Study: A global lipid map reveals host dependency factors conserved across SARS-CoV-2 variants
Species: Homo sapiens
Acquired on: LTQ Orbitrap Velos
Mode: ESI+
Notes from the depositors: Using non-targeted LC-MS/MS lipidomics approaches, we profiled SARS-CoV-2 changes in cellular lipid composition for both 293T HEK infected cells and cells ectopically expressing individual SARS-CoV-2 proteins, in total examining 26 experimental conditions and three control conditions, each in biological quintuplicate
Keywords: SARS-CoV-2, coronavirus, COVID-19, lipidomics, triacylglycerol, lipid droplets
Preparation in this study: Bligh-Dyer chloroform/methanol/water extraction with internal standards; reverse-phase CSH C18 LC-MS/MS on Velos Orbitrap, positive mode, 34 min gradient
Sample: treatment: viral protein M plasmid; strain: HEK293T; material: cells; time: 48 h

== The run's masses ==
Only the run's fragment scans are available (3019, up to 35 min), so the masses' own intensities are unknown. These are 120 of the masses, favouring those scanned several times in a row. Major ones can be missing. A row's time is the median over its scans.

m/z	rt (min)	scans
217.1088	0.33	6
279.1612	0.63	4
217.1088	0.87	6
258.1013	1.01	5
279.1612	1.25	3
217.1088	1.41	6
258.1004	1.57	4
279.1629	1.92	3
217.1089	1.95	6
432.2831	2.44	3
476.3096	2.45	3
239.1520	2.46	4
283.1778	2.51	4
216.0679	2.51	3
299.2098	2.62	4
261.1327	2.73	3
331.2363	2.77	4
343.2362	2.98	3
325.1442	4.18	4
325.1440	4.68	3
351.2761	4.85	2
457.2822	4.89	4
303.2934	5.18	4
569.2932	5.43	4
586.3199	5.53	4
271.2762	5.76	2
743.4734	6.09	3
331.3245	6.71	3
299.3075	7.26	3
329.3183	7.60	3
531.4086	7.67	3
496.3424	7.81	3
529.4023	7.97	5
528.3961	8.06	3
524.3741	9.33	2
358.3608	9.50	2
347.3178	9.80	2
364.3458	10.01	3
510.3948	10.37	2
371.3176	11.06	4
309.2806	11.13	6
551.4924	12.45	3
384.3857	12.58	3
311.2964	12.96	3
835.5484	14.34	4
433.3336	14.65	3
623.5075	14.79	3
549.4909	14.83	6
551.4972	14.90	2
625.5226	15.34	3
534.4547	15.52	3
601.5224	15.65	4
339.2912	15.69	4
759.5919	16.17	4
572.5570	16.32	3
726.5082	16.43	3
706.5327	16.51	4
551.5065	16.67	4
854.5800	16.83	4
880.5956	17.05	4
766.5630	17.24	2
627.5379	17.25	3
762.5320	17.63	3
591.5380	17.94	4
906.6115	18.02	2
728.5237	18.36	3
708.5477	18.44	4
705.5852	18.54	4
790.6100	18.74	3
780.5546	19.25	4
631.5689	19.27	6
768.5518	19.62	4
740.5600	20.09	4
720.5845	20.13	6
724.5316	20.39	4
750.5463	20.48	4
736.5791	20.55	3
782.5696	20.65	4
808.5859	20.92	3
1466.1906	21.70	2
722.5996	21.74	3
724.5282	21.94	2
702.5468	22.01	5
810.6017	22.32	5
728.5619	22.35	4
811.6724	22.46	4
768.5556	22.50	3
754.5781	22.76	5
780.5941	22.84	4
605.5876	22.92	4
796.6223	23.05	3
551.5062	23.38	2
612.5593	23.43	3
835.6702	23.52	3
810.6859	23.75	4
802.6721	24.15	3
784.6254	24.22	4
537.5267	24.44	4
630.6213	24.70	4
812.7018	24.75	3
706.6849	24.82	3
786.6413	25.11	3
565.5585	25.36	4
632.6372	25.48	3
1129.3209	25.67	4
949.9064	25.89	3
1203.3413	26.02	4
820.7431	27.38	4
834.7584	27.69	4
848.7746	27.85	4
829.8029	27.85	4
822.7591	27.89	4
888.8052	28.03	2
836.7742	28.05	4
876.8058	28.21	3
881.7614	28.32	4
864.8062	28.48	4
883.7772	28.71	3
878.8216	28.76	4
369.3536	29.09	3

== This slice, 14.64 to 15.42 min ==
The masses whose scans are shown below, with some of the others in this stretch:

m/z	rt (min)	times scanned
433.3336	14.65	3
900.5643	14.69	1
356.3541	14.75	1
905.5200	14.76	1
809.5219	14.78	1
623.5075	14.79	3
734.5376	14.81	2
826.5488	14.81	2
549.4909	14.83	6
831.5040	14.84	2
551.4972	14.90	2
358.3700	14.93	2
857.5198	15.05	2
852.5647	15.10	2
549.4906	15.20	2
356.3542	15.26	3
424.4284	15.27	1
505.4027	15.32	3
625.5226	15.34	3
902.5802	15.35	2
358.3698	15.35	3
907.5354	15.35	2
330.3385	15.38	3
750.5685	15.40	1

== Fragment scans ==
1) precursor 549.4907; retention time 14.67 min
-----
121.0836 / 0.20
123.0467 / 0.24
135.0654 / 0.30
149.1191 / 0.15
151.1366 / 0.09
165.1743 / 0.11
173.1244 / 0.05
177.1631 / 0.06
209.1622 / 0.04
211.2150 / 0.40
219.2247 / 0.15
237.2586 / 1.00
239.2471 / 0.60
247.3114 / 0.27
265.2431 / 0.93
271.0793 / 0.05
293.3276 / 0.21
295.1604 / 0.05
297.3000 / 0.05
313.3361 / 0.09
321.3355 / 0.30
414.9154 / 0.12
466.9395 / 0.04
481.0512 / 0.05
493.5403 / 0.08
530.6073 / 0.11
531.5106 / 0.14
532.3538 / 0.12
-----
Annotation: Tentative composition C35H65O4+. Much of the strong signal is not assigned to this ion.

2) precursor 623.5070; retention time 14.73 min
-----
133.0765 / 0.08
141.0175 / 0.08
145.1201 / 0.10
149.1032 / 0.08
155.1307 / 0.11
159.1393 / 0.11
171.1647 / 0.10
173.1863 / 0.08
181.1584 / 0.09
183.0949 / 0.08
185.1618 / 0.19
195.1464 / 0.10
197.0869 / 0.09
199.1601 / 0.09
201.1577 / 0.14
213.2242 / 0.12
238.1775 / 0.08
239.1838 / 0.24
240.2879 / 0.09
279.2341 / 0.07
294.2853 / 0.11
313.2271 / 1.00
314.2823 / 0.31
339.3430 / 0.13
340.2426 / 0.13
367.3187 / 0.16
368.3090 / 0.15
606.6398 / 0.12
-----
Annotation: Tentative composition C41H67O4+. This scan alone may not settle the call. Much of the strong signal is not assigned to this ion.

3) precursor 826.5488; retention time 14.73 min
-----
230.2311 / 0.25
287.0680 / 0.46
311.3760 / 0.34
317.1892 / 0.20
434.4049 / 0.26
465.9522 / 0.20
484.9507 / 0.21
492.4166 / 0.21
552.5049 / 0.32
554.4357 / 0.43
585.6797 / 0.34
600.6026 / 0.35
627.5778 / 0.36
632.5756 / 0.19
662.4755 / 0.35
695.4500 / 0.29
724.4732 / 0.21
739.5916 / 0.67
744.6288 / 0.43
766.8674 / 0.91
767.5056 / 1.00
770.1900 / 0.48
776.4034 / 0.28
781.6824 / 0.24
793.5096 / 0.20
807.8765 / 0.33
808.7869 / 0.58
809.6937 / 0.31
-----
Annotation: Tentative composition C41H81NO13P+. Another ion of the same compound would help confirm this.

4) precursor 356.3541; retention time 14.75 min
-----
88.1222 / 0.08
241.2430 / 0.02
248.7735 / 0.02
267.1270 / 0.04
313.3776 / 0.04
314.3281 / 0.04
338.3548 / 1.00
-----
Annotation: The ion is C22H46NO2+. This scan alone may not settle the call. Much of the strong signal is not assigned to this ion.

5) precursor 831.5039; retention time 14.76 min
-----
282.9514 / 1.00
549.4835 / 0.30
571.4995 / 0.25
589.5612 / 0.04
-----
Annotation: Tentative composition C41H77NaO13P+. This scan alone may not settle the call. Much of the strong signal is not assigned to this ion.

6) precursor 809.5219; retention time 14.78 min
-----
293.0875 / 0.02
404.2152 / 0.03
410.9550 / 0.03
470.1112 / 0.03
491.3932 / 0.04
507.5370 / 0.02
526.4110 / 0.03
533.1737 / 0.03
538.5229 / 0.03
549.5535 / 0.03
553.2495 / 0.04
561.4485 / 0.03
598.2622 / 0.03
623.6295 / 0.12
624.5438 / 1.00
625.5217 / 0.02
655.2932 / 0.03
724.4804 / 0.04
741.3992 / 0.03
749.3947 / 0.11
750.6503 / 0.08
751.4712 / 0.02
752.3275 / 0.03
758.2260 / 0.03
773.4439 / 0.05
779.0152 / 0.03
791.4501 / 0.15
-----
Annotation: Tentative composition C41H78O13P+. Another ion of the same compound would help confirm this.

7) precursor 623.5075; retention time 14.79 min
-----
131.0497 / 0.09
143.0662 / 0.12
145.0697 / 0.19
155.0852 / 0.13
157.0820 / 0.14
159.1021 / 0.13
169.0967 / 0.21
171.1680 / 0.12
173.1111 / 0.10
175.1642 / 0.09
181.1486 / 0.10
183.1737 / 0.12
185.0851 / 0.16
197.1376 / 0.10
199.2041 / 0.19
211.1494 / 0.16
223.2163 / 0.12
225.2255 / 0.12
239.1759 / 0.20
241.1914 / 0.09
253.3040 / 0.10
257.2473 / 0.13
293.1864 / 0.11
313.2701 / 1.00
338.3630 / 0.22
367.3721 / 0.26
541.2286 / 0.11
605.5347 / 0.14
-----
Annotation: The ion is C41H67O4+. This scan alone may not settle the call. Much of the strong signal is not assigned to this ion.

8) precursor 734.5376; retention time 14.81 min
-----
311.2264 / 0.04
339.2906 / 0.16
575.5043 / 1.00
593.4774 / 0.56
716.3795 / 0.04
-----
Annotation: Tentative composition C39H77NO9P+.

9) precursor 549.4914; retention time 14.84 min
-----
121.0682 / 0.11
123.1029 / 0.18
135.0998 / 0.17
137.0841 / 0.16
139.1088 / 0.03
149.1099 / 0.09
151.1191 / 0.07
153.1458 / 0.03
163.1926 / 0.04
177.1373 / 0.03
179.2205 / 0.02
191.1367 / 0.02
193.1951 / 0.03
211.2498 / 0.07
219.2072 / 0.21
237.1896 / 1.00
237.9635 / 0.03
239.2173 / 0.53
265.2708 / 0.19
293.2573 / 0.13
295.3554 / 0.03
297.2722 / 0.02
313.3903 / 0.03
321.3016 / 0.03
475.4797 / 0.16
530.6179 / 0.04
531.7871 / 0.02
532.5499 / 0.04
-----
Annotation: Tentative composition C35H65O4+. This scan alone may not settle the call. Much of the strong signal is not assigned to this ion.

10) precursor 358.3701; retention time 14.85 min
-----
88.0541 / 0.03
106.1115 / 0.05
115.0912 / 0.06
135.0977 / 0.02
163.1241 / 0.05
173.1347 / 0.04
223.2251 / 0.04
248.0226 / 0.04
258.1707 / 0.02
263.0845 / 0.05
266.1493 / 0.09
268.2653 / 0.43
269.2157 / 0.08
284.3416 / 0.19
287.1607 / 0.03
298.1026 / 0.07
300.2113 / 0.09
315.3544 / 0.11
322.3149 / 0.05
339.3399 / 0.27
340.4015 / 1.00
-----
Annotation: Tentative composition C22H48NO2+.

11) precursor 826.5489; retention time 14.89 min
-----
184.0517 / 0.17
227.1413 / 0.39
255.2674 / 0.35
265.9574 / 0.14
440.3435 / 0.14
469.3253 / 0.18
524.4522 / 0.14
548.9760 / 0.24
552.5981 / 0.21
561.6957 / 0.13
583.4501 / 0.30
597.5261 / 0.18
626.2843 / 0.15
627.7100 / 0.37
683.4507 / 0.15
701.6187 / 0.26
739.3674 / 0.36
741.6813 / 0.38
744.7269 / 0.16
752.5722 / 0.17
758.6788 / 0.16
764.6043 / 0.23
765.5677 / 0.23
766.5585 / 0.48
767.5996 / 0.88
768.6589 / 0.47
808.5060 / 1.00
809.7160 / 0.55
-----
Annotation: Tentative composition C41H81NO13P+. Another ion of the same compound would help confirm this.

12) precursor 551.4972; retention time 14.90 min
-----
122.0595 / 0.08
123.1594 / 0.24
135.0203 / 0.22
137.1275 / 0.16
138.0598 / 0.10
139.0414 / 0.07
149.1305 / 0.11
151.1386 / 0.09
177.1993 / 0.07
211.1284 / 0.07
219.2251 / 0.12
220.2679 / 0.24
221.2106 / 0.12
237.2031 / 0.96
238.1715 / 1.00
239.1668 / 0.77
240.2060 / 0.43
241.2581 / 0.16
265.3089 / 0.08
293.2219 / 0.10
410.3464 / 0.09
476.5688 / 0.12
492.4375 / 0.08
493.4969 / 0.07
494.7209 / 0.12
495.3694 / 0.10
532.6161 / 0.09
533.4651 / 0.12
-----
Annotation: Tentative composition C35H65O4+. What was isolated is the M+2 isotope of that ion.

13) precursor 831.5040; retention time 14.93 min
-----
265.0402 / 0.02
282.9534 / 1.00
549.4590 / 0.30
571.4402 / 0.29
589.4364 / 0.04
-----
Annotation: Tentative composition C41H77NaO13P+. This scan alone may not settle the call.

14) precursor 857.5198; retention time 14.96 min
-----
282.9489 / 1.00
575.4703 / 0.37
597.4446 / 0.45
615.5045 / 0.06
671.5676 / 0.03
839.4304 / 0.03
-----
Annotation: Tentative composition C43H79NaO13P+. This scan alone may not settle the call.

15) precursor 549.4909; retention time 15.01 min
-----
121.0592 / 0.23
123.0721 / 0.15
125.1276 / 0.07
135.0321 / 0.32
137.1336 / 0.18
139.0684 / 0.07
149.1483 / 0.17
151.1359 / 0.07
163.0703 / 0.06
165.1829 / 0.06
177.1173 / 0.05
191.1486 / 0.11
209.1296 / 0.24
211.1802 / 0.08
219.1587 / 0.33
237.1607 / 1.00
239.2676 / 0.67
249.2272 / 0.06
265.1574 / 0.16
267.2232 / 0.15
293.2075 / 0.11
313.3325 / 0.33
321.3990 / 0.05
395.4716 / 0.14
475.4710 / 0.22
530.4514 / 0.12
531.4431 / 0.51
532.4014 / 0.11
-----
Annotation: Tentative composition C35H65O4+. This scan alone may not settle the call. Much of the strong signal is not assigned to this ion.

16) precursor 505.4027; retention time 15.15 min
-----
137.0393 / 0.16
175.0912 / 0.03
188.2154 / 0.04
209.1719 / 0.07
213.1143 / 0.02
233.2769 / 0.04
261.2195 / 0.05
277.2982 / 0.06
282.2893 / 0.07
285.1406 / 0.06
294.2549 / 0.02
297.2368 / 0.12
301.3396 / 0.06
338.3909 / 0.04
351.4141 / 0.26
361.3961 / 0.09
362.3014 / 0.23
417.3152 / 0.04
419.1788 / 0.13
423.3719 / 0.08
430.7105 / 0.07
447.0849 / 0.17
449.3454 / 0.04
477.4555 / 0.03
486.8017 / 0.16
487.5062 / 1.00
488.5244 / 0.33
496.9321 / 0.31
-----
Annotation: Tentative composition C30H53N2O4+. This scan alone may not settle the call. Much of the strong signal is not assigned to this ion.

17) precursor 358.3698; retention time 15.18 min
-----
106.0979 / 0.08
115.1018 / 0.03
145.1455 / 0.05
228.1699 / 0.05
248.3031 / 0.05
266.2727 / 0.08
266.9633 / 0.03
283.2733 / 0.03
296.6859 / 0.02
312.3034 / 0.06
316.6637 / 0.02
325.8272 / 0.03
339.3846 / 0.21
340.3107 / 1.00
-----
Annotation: Tentative composition C22H48NO2+. Much of the strong signal is not assigned to this ion.

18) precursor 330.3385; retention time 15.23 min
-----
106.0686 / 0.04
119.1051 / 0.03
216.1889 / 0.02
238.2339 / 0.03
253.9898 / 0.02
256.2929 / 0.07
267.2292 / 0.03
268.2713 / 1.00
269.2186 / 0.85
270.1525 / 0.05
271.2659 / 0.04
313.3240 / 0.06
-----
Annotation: The ion is C20H44NO2+. This scan alone may not settle the call. Much of the strong signal is not assigned to this ion.

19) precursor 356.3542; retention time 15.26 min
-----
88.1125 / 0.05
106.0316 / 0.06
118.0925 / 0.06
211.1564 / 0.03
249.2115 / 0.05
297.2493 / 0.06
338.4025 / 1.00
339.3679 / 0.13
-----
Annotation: The ion is C22H46NO2+. Much of the strong signal is not assigned to this ion.

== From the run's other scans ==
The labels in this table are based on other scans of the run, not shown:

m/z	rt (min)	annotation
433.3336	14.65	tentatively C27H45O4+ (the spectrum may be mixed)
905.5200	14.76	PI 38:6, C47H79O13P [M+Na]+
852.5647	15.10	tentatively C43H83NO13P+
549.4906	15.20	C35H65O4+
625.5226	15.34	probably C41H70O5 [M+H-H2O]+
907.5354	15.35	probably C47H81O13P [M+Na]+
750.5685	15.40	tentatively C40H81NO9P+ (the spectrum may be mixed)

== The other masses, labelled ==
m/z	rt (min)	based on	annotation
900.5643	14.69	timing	probably [M+NH4]+ of the molecule that gives 905.5200 (PI 38:6)
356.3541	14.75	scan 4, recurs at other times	probably C22H46NO2+ (the spectrum may be mixed) (perhaps background, or a peak's tail)
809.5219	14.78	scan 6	tentatively C41H78O13P+
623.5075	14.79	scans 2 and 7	tentatively C41H67O4+ (the spectrum may be mixed)
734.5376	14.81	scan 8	tentatively C39H77NO9P+
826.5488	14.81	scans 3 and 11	tentatively C41H81NO13P+
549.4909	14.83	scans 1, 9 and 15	tentatively C35H65O4+ (the spectrum may be mixed)
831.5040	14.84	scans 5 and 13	tentatively C41H77NaO13P+ (the spectrum may be mixed)
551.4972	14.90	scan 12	perhaps an isotope peak of C35H65O4+
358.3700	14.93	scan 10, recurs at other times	tentatively C22H48NO2+ (perhaps background, or a peak's tail)
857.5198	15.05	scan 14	tentatively C43H79NaO13P+
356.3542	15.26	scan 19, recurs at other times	probably C22H46NO2+ (the spectrum may be mixed) (perhaps background, or a peak's tail)
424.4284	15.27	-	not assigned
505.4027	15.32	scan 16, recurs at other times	tentatively C30H53N2O4+ (the spectrum may be mixed) (perhaps background, or a peak's tail)
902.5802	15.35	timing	probably [M+NH4]+ of the molecule that gives 907.5354 (C47H81O13P)
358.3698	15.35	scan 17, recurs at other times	tentatively C22H48NO2+ (the spectrum may be mixed) (perhaps background, or a peak's tail)
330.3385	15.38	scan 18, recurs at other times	probably C20H44NO2+ (the spectrum may be mixed) (perhaps background, or a peak's tail)

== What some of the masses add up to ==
- At 14.76 min, 2 masses probably come from one molecule, PI 38:6 (C47H79O13P): 905.5200 [M+Na]+ and 900.5643 [M+NH4]+.
- At 15.35 min, 2 masses probably come from one molecule, C47H81O13P: 907.5354 [M+Na]+ and 902.5802 [M+NH4]+.